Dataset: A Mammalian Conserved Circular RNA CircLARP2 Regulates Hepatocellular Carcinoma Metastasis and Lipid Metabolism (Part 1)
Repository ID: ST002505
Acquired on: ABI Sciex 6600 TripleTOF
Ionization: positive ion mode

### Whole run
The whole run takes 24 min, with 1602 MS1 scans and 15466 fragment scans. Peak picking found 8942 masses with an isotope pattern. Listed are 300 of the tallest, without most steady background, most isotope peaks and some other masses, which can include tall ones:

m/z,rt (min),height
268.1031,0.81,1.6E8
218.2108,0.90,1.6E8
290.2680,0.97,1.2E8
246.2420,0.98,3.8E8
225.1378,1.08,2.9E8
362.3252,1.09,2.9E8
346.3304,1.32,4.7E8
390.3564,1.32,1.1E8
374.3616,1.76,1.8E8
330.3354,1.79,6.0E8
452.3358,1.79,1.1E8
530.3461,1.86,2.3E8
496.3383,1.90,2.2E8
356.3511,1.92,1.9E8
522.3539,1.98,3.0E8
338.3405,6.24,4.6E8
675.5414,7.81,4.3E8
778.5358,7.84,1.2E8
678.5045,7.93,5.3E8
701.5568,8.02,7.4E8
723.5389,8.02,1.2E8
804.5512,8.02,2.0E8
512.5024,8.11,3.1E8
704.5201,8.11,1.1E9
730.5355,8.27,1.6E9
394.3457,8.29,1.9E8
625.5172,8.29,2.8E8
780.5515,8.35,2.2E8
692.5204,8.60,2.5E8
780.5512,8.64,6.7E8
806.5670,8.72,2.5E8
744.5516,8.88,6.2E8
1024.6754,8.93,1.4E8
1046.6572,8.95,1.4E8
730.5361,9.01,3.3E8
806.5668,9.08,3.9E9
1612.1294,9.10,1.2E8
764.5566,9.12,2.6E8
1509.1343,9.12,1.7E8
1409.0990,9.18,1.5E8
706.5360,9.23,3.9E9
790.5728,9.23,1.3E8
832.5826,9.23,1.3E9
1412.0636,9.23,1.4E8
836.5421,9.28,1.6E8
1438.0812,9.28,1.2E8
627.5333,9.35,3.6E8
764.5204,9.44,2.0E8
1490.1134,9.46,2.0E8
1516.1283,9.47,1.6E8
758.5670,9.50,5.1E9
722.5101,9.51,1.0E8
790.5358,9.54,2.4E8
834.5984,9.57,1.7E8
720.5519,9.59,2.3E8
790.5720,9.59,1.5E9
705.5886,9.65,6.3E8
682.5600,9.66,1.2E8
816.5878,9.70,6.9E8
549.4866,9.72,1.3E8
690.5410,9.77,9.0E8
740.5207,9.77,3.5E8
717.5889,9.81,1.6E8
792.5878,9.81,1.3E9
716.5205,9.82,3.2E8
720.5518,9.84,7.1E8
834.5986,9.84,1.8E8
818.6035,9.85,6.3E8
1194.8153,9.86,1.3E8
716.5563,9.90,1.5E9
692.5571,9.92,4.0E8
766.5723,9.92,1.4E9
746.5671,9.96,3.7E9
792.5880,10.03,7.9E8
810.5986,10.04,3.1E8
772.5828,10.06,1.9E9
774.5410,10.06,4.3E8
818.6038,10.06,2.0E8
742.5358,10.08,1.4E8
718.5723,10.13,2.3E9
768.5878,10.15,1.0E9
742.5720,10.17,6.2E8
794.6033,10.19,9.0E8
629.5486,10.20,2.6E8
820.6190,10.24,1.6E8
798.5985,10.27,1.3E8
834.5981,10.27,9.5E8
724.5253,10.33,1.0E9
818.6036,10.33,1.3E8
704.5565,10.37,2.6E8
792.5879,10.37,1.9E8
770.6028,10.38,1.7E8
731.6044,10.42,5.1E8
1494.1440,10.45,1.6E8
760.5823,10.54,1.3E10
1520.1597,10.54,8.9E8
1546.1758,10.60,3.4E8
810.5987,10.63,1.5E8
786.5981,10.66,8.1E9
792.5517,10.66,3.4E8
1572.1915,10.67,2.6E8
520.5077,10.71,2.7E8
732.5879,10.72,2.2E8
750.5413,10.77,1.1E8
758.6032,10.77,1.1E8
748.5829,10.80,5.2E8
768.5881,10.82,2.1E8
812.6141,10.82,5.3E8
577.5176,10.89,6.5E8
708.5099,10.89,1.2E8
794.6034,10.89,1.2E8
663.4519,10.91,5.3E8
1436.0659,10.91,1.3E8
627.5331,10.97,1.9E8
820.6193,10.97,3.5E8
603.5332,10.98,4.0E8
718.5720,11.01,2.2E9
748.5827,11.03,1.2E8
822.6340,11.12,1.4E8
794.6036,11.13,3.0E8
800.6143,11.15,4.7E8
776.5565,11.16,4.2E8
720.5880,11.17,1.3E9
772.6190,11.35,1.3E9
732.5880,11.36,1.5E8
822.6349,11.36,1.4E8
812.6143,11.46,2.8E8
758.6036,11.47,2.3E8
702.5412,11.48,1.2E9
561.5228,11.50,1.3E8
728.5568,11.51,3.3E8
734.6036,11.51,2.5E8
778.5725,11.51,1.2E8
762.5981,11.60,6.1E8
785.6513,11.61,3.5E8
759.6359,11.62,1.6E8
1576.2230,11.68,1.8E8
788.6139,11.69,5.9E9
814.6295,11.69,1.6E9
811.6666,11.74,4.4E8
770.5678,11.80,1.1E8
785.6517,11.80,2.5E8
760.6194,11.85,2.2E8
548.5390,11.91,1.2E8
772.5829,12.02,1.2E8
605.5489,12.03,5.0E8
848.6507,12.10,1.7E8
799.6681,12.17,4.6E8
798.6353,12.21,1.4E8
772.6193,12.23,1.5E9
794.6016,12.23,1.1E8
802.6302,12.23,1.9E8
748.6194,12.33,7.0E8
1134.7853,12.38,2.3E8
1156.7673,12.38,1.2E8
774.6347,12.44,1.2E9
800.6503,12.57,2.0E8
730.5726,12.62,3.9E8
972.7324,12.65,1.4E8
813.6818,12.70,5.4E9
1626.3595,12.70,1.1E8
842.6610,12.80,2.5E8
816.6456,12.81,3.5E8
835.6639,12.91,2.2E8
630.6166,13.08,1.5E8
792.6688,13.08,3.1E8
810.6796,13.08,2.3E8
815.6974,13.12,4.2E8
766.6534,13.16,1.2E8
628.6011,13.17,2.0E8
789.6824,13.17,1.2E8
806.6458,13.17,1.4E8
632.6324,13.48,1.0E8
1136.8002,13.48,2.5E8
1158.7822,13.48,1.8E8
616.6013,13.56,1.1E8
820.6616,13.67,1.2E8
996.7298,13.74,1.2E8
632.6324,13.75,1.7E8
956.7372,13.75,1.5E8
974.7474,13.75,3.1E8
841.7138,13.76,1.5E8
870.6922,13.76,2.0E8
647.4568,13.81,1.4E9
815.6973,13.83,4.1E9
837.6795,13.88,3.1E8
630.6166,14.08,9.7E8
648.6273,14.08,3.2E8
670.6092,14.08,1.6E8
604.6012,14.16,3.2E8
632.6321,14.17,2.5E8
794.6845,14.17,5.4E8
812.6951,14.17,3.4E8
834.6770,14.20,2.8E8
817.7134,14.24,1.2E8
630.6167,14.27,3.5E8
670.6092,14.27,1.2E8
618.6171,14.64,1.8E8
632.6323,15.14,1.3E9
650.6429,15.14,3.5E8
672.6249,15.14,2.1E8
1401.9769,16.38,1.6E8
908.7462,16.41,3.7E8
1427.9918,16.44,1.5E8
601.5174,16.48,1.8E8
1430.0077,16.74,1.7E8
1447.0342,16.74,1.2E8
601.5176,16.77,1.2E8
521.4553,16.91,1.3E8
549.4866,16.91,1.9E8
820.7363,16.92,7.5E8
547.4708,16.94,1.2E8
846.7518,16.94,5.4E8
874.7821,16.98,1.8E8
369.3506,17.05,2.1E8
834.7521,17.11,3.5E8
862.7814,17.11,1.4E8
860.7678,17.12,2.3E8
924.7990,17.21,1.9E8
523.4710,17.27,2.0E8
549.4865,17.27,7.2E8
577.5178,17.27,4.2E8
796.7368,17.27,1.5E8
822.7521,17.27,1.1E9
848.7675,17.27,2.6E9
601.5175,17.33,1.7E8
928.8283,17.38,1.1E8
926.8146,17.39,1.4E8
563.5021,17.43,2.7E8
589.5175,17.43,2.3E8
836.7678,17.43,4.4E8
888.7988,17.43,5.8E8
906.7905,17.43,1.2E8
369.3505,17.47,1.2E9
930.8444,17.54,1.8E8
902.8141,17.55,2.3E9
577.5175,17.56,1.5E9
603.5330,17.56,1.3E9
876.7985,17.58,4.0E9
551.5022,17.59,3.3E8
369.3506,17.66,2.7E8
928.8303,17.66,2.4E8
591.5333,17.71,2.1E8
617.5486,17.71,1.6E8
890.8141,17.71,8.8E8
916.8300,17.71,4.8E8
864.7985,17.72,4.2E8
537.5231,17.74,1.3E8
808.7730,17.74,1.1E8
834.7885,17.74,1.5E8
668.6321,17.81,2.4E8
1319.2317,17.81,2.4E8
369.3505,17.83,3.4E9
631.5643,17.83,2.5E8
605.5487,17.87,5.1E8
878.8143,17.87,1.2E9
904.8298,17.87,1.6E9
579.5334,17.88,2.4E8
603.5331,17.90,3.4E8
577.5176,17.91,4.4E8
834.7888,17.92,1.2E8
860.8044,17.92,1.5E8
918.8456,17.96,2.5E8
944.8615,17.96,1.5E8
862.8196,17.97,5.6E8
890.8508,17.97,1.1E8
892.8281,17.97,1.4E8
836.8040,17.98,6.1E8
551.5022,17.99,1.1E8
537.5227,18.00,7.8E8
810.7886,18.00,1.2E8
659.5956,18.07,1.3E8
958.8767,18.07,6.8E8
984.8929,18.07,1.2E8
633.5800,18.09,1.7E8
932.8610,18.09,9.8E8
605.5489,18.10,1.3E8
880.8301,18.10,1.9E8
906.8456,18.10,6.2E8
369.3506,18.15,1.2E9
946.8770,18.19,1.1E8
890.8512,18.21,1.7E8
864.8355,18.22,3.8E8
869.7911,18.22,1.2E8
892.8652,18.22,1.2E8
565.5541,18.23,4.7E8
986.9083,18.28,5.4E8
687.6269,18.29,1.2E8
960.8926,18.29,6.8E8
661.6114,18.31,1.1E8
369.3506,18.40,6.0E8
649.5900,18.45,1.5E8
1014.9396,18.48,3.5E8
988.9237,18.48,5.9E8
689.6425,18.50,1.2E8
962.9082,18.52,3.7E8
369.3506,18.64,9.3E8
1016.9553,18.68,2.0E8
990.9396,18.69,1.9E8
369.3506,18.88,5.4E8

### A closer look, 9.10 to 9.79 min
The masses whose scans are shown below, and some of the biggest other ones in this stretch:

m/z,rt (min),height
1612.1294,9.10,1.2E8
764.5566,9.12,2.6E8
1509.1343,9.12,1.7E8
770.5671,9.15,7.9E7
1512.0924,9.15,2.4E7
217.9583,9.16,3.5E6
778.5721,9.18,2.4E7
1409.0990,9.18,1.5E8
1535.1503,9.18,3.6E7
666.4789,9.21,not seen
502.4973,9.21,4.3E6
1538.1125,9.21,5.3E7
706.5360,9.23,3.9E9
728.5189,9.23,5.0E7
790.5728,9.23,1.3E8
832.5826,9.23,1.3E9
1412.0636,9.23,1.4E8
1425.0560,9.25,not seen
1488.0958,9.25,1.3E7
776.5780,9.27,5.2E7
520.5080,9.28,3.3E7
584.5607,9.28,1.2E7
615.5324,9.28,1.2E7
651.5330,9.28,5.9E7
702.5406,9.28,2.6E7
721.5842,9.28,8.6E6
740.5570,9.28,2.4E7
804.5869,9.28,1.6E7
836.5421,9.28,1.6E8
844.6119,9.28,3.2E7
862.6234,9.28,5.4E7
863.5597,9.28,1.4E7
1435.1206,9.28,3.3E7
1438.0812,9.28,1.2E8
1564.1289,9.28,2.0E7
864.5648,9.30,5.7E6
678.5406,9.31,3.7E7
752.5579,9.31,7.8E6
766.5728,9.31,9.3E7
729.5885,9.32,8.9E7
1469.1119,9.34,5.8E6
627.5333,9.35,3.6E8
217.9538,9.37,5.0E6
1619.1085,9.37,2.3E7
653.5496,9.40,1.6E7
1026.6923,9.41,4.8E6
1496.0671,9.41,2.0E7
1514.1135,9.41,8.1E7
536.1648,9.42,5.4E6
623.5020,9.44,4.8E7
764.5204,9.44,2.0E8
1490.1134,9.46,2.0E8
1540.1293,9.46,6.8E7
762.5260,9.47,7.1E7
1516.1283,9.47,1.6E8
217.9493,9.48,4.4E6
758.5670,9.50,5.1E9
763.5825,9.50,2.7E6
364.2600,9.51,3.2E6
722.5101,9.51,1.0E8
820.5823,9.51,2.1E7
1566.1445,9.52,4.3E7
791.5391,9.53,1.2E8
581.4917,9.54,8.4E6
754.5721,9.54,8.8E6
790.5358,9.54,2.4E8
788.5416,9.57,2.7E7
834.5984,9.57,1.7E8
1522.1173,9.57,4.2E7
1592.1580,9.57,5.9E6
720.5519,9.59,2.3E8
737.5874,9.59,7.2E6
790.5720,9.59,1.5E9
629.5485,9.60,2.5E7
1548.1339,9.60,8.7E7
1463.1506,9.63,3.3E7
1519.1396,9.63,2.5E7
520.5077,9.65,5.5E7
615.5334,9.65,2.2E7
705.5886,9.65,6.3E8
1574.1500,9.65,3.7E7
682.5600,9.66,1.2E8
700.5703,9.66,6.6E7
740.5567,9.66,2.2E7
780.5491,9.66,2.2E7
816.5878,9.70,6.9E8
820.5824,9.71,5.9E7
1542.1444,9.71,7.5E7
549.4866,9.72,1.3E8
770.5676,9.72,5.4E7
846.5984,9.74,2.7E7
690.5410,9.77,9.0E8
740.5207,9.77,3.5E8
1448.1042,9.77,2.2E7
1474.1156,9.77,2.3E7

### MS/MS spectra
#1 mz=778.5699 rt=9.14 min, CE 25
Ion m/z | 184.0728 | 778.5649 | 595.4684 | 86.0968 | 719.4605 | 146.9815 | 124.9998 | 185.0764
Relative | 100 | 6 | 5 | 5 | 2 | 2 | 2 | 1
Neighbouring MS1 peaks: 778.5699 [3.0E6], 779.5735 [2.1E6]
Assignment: Tentative composition C45H81NO7P+.
Annotated peaks:
  86.0968 C5H12N+
  184.0728 C5H15NO4P+
  595.4684 C32H68O7P+

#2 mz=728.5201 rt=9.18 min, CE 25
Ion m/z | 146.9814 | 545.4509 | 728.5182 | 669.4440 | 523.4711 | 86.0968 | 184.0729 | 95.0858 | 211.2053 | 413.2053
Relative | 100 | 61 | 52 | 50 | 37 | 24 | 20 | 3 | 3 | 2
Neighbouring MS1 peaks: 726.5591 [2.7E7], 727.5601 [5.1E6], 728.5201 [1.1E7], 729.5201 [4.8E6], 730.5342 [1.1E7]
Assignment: C38H76NNaO8P+; most likely C38H76NO8P as [M+Na]+. No structure assigned. Estimated probability 0.89. Likely class: Glycerophospholipids.
Annotated peaks:
  86.0968 C5H12N+
  146.9814 C2H5NaO4P+
  728.5182 C38H76NNaO8P+ (precursor)

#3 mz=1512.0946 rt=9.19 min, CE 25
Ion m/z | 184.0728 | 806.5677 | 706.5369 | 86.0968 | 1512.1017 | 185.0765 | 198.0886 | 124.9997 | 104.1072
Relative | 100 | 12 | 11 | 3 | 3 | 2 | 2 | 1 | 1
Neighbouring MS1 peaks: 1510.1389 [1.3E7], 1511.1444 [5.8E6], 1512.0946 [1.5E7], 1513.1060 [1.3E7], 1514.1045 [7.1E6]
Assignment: [2M+H]+ of C42H78NO8P; a weak lead is PE-NMe(16:0/20:3(8Z,11Z,14Z)), CCCCCC=CCC=CCC=CCCCCCCC(=O)OC(COC(=O)CCCCCCCCCCCCCCC)COP(=O)(O)OCCNC or something close to it. Estimated probability 0.52. Likely class: Glycerophospholipids. Another ion of the same compound would help confirm this.
Annotated peaks:
  184.0728 C5H15NO4P+
  1512.1017 C84H157N2O16P2+ (precursor)

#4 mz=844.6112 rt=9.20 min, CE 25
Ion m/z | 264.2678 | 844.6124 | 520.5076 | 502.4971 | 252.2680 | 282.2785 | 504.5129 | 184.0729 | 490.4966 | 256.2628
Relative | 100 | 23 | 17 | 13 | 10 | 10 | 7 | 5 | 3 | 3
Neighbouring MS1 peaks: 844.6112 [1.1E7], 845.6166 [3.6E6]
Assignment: Likely the lipid Hex2Cer 34:1;O2 (C46H87NO13, [M+H-H2O]+). Estimated probability 0.77.
Annotated peaks:
  252.2680 C17H34N+
  264.2678 C18H34N+
  282.2785 C18H36NO+
  502.4971 C34H64NO+
  504.5129 C34H66NO+
  520.5076 C34H66NO2+
  844.6124 C46H86NO12+ (precursor)

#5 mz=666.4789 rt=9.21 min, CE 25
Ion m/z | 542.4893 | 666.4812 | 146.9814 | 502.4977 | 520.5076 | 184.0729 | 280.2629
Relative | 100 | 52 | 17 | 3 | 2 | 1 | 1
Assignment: C36H70NNaO6P+; most likely C36H70NO6P as [M+Na]+. No structure assigned. Estimated probability 0.90.
Annotated peaks:
  146.9814 C2H5NaO4P+
  542.4893 C34H65NNaO2+
  666.4812 C36H70NNaO6P+ (precursor)
Structure candidates for C36H70NO6P [M+Na]+, most likely first:
  CCCCCCCCCCCCCC=CC(O)C(COP1(=O)OCCO1)NC(=O)CCCCCCCCCCCCCCC (in silico) (0.21)
  none of these (0.79)

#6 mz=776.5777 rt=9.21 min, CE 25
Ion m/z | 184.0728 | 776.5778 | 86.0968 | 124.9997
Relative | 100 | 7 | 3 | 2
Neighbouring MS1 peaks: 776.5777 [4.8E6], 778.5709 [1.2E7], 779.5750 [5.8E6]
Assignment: C42H83NO9P+; most likely C42H82NO9P as [M+H]+. No structure assigned. Estimated probability 0.85. Likely class: Glycerophospholipids.
Annotated peaks:
  184.0728 C5H15NO4P+
  776.5778 C42H83NO9P+ (precursor)

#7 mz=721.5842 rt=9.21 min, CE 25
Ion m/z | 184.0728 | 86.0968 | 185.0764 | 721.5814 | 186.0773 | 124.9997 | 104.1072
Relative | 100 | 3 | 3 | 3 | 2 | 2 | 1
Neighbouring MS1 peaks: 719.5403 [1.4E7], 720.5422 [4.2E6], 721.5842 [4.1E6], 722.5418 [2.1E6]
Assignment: C39H82N2O7P+; most likely C39H81N2O7P as [M+H]+. No structure assigned. Estimated probability 0.74.
Annotated peaks:
  184.0728 C5H15NO4P+
  721.5814 C39H82N2O7P+ (precursor)

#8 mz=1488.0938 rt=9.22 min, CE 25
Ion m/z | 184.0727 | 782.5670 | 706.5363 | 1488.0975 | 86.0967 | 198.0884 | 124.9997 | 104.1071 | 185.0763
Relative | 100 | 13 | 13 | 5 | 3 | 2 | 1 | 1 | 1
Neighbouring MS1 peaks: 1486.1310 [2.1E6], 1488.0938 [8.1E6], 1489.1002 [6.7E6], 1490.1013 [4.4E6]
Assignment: Tentative composition C82H157N2O16P2+.
Annotated peaks:
  184.0727 C5H15NO4P+
  1488.0975 C82H157N2O16P2+ (precursor)

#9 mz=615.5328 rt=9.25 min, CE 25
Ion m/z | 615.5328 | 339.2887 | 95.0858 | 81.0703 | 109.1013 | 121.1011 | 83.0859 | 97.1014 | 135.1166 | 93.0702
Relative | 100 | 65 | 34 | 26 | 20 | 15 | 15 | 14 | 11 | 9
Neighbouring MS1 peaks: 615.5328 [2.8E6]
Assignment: C40H71O4+; most likely C40H72O5 as [M+H-H2O]+. No structure assigned. Estimated probability 0.86.
Annotated peaks:
  81.0703 C6H9+
  83.0859 C6H11+
  93.0702 C7H9+
  95.0858 C7H11+
  97.1014 C7H13+
  109.1013 C8H13+
  121.1011 C9H13+
  135.1166 C10H15+
  339.2887 C21H39O3+
  615.5328 C40H71O4+ (precursor)

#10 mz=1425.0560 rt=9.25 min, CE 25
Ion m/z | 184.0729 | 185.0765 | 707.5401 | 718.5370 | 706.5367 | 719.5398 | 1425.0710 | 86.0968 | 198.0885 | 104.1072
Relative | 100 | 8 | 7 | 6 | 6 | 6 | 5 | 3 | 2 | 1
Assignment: Likely the lipid PC 30:1 (C38H74NO8P, [2M+NH4]+). Another ion of the same compound would help confirm this. Estimated probability 0.81.
Annotated peaks:
  184.0729 C5H15NO4P+
  1425.0710 C76H152N3O16P2+ (precursor)

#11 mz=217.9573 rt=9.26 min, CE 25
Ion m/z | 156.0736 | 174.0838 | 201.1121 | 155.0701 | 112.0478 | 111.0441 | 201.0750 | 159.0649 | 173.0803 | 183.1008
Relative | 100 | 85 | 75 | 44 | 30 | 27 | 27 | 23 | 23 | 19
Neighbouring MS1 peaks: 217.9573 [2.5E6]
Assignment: Unassigned.

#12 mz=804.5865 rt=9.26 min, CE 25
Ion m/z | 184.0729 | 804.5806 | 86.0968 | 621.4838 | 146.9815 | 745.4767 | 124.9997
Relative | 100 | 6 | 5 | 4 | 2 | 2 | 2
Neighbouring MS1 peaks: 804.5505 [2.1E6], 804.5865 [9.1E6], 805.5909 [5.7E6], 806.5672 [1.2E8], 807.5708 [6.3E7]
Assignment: C47H83NO7P+; most likely C47H82NO7P as [M+H]+. No structure assigned. Estimated probability 0.87. Likely class: Glycerophospholipids. This scan alone may not settle the call.
Annotated peaks:
  86.0968 C5H12N+
  184.0729 C5H15NO4P+
  621.4838 C34H70O7P+

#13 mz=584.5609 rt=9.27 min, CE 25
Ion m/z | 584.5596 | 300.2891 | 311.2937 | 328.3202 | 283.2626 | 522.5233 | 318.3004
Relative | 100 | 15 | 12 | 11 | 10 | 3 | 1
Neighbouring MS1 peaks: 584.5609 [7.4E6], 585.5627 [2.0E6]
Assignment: Tentative composition C36H74NO4+. Estimated probability 0.73.
Annotated peaks:
  283.2626 C18H35O2+
  300.2891 C18H38NO2+
  311.2937 C20H39O2+
  318.3004 C18H40NO3+
  328.3202 C20H42NO2+
  522.5233 C34H68NO2+ loss of C2H6O2
  584.5596 C36H74NO4+ (precursor)

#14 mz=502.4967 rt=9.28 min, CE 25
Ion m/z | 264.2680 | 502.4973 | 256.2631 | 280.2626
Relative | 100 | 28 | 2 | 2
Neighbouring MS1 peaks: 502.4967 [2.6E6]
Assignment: Likely the lipid Cer 34:1;O2 (C34H67NO3, [M+H-2H2O]+). Estimated probability 0.83.
Annotated peaks:
  264.2680 C18H34N+
  502.4973 C34H64NO+ (precursor)

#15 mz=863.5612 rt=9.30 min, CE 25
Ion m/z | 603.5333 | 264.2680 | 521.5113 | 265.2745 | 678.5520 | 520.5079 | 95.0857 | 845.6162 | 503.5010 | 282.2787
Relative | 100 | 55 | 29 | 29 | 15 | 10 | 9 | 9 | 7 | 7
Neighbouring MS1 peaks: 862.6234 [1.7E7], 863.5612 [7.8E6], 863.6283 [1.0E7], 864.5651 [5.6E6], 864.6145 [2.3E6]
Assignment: C45H84O13P+; most likely C45H83O13P as [M+H]+. No structure assigned. The spectrum may be mixed.

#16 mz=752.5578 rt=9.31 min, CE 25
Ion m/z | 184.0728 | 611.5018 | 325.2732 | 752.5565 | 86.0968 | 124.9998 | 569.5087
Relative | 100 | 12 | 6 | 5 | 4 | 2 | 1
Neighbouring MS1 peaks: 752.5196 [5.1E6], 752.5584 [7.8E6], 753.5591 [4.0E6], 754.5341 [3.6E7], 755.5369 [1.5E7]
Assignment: Composition C43H79NO7P+; not identified further. Estimated probability 0.97. Likely class: Glycerophospholipids. This scan alone may not settle the call.
Annotated peaks:
  184.0728 C5H15NO4P+
  325.2732 C20H37O3+
  752.5565 C43H79NO7P+ (precursor)

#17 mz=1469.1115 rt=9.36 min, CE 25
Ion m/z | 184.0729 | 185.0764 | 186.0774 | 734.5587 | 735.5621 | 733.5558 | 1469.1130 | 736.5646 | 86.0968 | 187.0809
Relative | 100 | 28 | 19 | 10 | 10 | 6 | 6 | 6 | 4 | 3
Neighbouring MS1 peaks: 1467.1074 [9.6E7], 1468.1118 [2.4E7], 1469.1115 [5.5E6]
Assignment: Tentative composition C80H160NO17P2+. Estimated probability 0.50.
Annotated peaks:
  184.0729 C5H15NO4P+
  1469.1130 C80H160NO17P2+ (precursor)

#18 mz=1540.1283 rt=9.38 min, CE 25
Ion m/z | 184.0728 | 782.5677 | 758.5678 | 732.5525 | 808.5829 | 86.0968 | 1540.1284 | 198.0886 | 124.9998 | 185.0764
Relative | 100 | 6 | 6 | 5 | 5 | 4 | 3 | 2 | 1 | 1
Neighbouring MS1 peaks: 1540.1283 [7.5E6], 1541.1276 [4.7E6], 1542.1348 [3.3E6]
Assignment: Tentative composition C86H161N2O16P2+.
Annotated peaks:
  184.0728 C5H15NO4P+
  1540.1284 C86H161N2O16P2+ (precursor)

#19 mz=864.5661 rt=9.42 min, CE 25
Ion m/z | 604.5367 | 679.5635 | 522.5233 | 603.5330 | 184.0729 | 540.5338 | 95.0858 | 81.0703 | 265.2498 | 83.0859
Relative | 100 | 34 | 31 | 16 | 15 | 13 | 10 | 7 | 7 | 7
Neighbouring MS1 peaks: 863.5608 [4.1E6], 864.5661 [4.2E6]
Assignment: Composition C45H84O13P+; not identified further. The selected precursor is its M+1 isotope peak.

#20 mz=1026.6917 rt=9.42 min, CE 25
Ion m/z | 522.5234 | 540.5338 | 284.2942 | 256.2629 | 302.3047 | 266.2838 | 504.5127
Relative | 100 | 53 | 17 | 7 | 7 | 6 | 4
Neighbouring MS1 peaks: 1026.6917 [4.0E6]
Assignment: Composition C52H100NO18+; not identified further. Much of the strong signal is not assigned to this ion.

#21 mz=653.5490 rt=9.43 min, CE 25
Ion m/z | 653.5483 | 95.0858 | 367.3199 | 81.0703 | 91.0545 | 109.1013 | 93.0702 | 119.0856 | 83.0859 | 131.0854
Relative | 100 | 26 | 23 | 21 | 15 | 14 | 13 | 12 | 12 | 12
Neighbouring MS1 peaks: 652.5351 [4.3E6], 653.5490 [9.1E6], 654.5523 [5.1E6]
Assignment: Tentative composition C43H73O4+. Estimated probability 0.88. Likely class: Glycerolipids.
Annotated peaks:
  81.0703 C6H9+
  83.0859 C6H11+
  91.0545 C7H7+
  93.0702 C7H9+
  95.0858 C7H11+
  109.1013 C8H13+
  119.0856 C9H11+
  131.0854 C10H11+
  367.3199 C23H43O3+
  653.5483 C43H73O4+ (precursor)

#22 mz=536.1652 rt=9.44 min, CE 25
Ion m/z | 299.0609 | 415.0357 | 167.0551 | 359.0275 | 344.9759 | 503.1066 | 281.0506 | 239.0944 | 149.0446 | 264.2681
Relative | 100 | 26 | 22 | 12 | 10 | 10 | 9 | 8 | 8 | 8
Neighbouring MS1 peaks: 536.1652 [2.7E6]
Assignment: Reads as siloxane background ion. Estimated probability 0.95.

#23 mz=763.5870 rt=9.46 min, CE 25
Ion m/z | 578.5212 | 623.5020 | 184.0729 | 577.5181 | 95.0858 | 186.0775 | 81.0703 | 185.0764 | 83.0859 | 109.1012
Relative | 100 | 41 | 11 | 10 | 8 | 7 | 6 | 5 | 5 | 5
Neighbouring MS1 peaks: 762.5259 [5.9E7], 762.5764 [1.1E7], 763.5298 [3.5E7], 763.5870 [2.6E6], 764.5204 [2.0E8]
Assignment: Small ions: 95.0858 C7H11+, 83.0859 C6H11+, 81.0703 C6H9+. The spectrum may be mixed.

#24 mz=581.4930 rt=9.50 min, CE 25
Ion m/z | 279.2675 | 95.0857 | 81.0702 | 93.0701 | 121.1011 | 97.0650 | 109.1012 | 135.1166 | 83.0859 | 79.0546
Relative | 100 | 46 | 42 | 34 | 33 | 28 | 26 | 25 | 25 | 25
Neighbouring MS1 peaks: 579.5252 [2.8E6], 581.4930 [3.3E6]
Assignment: Tentative composition C39H65O3+.
Annotated peaks:
  79.0546 C6H7+
  81.0702 C6H9+
  83.0859 C6H11+
  93.0701 C7H9+
  95.0857 C7H11+
  97.0650 C6H9O+
  109.1012 C8H13+
  121.1011 C9H13+
  135.1166 C10H15+
  279.2675 C19H35O+

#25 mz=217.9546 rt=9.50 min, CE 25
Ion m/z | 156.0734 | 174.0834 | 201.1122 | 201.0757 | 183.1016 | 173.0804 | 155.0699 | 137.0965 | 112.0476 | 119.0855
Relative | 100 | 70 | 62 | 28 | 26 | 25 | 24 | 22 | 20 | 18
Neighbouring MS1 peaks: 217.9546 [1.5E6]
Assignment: Not annotated.

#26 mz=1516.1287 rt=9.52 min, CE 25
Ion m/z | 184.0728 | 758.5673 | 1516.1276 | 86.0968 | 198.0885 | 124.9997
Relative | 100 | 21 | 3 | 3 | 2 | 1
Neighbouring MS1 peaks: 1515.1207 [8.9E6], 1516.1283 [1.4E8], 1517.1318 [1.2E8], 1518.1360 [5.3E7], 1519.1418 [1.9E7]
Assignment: [2M+H]+ of PC 34:2, C42H80NO8P. Another ion of the same compound would help confirm this. Estimated probability 0.92.
Annotated peaks:
  184.0728 C5H15NO4P+
  1516.1276 C84H161N2O16P2+ (precursor)

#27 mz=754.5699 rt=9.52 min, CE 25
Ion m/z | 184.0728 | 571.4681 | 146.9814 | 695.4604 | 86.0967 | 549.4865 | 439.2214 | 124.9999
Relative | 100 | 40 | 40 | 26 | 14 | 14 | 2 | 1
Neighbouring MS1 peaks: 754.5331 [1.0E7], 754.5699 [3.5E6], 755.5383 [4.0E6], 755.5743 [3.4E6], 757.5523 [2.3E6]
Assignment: Small ions: 86.0967 C5H12N+. The spectrum may be mixed.

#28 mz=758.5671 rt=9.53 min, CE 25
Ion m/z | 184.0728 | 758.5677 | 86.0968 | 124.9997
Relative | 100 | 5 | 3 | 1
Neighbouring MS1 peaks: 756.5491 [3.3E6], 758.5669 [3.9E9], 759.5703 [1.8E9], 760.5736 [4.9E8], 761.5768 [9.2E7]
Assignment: Comes out with scan 26, and the two masses fit one molecule, C42H80NO8P, as [2M+H]+ there and [M+H]+ here. [M+H]+ of PC 34:2, C42H80NO8P. Estimated probability 0.99.
Annotated peaks:
  184.0728 C5H15NO4P+
  758.5677 C42H81NO8P+ (precursor)

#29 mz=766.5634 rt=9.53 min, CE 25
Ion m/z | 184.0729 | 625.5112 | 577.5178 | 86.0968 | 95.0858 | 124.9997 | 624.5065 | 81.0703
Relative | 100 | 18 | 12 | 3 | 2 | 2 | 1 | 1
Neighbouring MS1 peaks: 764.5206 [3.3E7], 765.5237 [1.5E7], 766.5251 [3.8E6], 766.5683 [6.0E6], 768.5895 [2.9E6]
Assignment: Likely the lipid LPC 36:6 (C44H78NO7P, [M+H]+). The selected precursor is its M+2 isotope peak. Estimated probability 0.77.

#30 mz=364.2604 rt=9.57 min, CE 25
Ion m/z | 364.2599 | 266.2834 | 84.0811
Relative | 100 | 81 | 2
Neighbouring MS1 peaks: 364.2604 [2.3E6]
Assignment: Tentative composition C18H39NO4P+. Possibly formed in the source. Estimated probability 0.79.
Annotated peaks:
  266.2834 C18H36N+ loss of H3PO4
  364.2599 C18H39NO4P+ (precursor)

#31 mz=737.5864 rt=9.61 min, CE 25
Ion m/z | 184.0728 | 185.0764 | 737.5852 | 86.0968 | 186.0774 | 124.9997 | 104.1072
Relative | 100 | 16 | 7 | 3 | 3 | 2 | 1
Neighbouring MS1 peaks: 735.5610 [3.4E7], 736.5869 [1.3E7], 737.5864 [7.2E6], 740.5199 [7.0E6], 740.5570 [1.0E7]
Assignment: A weak lead: PC O-32:0;O, C40H82NO8P, [M+H]+. The selected precursor is its M+1 isotope peak. Estimated probability 0.77.

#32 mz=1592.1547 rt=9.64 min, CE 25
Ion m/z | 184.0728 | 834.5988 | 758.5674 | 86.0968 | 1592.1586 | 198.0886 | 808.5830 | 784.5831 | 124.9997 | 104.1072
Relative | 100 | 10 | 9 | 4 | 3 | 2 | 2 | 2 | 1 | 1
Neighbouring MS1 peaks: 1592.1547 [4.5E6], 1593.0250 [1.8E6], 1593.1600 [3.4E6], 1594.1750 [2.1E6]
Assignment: Tentative composition C90H165N2O16P2+.
Annotated peaks:
  86.0968 C5H12N+
  184.0728 C5H15NO4P+
  1592.1586 C90H165N2O16P2+ (precursor)

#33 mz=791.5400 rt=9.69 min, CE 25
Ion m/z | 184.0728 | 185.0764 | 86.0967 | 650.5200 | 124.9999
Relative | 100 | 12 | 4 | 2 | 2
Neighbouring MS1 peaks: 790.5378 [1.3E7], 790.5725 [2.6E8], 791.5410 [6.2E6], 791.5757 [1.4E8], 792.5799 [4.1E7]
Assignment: Tentative composition C45H77NO8P+. The spectrum may be mixed.

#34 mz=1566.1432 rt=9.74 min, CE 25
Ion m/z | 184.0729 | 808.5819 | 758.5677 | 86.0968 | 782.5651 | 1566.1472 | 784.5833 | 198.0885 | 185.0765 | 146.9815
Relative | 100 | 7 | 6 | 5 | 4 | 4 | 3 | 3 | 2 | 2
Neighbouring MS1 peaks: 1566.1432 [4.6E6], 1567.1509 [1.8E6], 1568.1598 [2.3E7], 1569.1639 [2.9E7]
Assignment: Tentative composition C86H164N2NaO16P2+.
Annotated peaks:
  86.0968 C5H12N+
  1566.1472 C86H164N2NaO16P2+ (precursor)

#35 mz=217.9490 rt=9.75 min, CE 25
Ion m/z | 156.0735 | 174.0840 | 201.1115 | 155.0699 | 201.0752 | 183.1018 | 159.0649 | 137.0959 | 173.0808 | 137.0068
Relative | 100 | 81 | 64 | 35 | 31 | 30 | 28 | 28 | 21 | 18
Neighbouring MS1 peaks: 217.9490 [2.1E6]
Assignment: Unassigned.

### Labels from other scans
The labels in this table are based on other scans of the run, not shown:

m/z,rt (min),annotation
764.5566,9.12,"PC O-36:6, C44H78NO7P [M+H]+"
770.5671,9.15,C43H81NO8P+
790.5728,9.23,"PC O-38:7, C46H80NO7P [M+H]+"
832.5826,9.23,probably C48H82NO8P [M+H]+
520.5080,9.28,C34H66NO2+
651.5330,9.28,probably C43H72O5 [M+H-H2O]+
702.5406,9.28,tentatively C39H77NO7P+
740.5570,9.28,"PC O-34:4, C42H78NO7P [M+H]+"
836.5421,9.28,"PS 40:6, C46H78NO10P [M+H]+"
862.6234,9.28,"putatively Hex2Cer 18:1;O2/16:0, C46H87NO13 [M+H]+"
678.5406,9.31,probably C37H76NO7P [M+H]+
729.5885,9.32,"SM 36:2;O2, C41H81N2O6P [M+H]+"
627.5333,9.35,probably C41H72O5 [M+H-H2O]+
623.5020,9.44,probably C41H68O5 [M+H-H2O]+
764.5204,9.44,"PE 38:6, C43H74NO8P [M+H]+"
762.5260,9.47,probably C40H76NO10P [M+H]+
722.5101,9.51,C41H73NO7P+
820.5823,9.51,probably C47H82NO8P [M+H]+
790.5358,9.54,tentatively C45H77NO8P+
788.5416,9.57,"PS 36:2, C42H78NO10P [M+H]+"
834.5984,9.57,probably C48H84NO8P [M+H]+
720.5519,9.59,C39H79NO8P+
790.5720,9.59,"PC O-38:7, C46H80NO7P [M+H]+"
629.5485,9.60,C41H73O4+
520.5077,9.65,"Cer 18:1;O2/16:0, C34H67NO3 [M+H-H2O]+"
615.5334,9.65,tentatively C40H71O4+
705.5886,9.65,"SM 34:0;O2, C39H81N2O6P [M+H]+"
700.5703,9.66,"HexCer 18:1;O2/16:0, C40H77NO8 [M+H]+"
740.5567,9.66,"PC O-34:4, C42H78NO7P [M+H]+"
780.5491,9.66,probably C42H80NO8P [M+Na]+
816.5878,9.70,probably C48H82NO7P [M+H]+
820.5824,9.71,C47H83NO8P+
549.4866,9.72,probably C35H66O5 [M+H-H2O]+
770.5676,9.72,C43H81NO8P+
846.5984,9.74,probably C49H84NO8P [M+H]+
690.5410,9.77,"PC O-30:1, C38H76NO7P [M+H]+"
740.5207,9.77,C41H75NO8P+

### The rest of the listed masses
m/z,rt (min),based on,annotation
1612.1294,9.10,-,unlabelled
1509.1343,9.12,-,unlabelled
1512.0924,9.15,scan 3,"tentatively PE-NMe(16:0/20:3(8Z,11Z,14Z)) or an isomer, C42H78NO8P [2M+H]+"
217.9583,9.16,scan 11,unlabelled
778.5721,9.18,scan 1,tentatively C45H81NO7P+
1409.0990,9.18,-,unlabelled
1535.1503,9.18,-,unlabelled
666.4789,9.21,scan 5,"probably C36H70NO6P [M+Na]+ (not in the survey scan, so doubtful)"
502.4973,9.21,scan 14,"likely Cer 34:1;O2, C34H67NO3 [M+H-2H2O]+"
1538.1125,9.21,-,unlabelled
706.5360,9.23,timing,probably [M+H]+ of the molecule that gives 728.5189 (C38H76NO8P)
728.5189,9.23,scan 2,probably C38H76NO8P [M+Na]+
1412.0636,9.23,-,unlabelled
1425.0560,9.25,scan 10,"likely PC 30:1, C38H74NO8P [2M+NH4]+ (not in the survey scan, so doubtful)"
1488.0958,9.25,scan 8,tentatively C82H157N2O16P2+
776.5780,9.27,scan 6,probably C42H82NO9P [M+H]+
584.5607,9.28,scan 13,tentatively C36H74NO4+
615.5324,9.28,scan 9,probably C40H72O5 [M+H-H2O]+
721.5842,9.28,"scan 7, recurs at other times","probably C39H81N2O7P [M+H]+ (perhaps background, or a peak's tail)"
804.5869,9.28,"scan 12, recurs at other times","probably C47H82NO7P [M+H]+ (perhaps background, or a peak's tail)"
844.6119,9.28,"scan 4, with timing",probably [M+H-H2O]+ of the molecule that gives 862.6234 (putatively Hex2Cer 18:1;O2/16:0)
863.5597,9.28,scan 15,probably C45H83O13P [M+H]+ (the spectrum may be mixed)
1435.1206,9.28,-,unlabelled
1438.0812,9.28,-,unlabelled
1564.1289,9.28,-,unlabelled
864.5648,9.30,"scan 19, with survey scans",probably an isotope peak of 863.5597
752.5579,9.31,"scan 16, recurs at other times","probably C43H79NO7P+ (perhaps background, or a peak's tail)"
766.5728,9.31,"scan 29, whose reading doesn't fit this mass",unlabelled
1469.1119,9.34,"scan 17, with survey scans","probably an isotope peak of 1464.0974, and not the ion that its scan alone suggests"
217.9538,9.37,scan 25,unlabelled
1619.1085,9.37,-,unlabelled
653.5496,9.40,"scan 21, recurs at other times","tentatively C43H73O4+ (perhaps background, or a peak's tail)"
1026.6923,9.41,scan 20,probably C52H100NO18+ (the spectrum may be mixed)
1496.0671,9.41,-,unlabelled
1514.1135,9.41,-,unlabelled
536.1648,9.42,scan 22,probably a siloxane background ion
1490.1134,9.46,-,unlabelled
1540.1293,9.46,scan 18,tentatively C86H161N2O16P2+
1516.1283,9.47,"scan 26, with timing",probably [2M+H]+ of the molecule that gives 758.5670 (PC 34:2)
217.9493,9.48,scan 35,unlabelled
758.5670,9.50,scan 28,"PC 34:2, C42H80NO8P [M+H]+"
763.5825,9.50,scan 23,unlabelled
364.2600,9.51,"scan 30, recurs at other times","tentatively C18H39NO4P+ (perhaps background, or a peak's tail)"
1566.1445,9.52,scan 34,tentatively C86H164N2NaO16P2+
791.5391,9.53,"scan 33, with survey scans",probably an isotope peak of 790.5358
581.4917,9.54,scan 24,tentatively C39H65O3+
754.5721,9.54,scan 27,unlabelled
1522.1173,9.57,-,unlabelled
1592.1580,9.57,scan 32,tentatively C90H165N2O16P2+
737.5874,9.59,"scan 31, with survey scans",probably an isotope peak of 736.5850
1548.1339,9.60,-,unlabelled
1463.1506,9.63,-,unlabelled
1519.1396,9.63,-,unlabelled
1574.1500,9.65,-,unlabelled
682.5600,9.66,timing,probably [M+H-H2O]+ of the molecule that gives 700.5703 (HexCer 18:1;O2/16:0)
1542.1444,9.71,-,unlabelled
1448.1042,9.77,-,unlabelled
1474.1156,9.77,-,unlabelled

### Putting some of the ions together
- At 9.23 min, 2 masses probably come from one molecule, C38H76NO8P: 728.5189 [M+Na]+ and 706.5360 [M+H]+.
- At 9.28 min, 2 masses probably come from one molecule, putatively Hex2Cer 18:1;O2/16:0 (C46H87NO13): 862.6234 [M+H]+ and 844.6119 [M+H-H2O]+.
- At 9.50 min, 2 masses probably come from one molecule, PC 34:2 (C42H80NO8P): 758.5670 [M+H]+ and 1516.1283 [2M+H]+.
- At 9.66 min, 2 masses probably come from one molecule, HexCer 18:1;O2/16:0 (C40H77NO8): 700.5703 [M+H]+ and 682.5600 [M+H-H2O]+.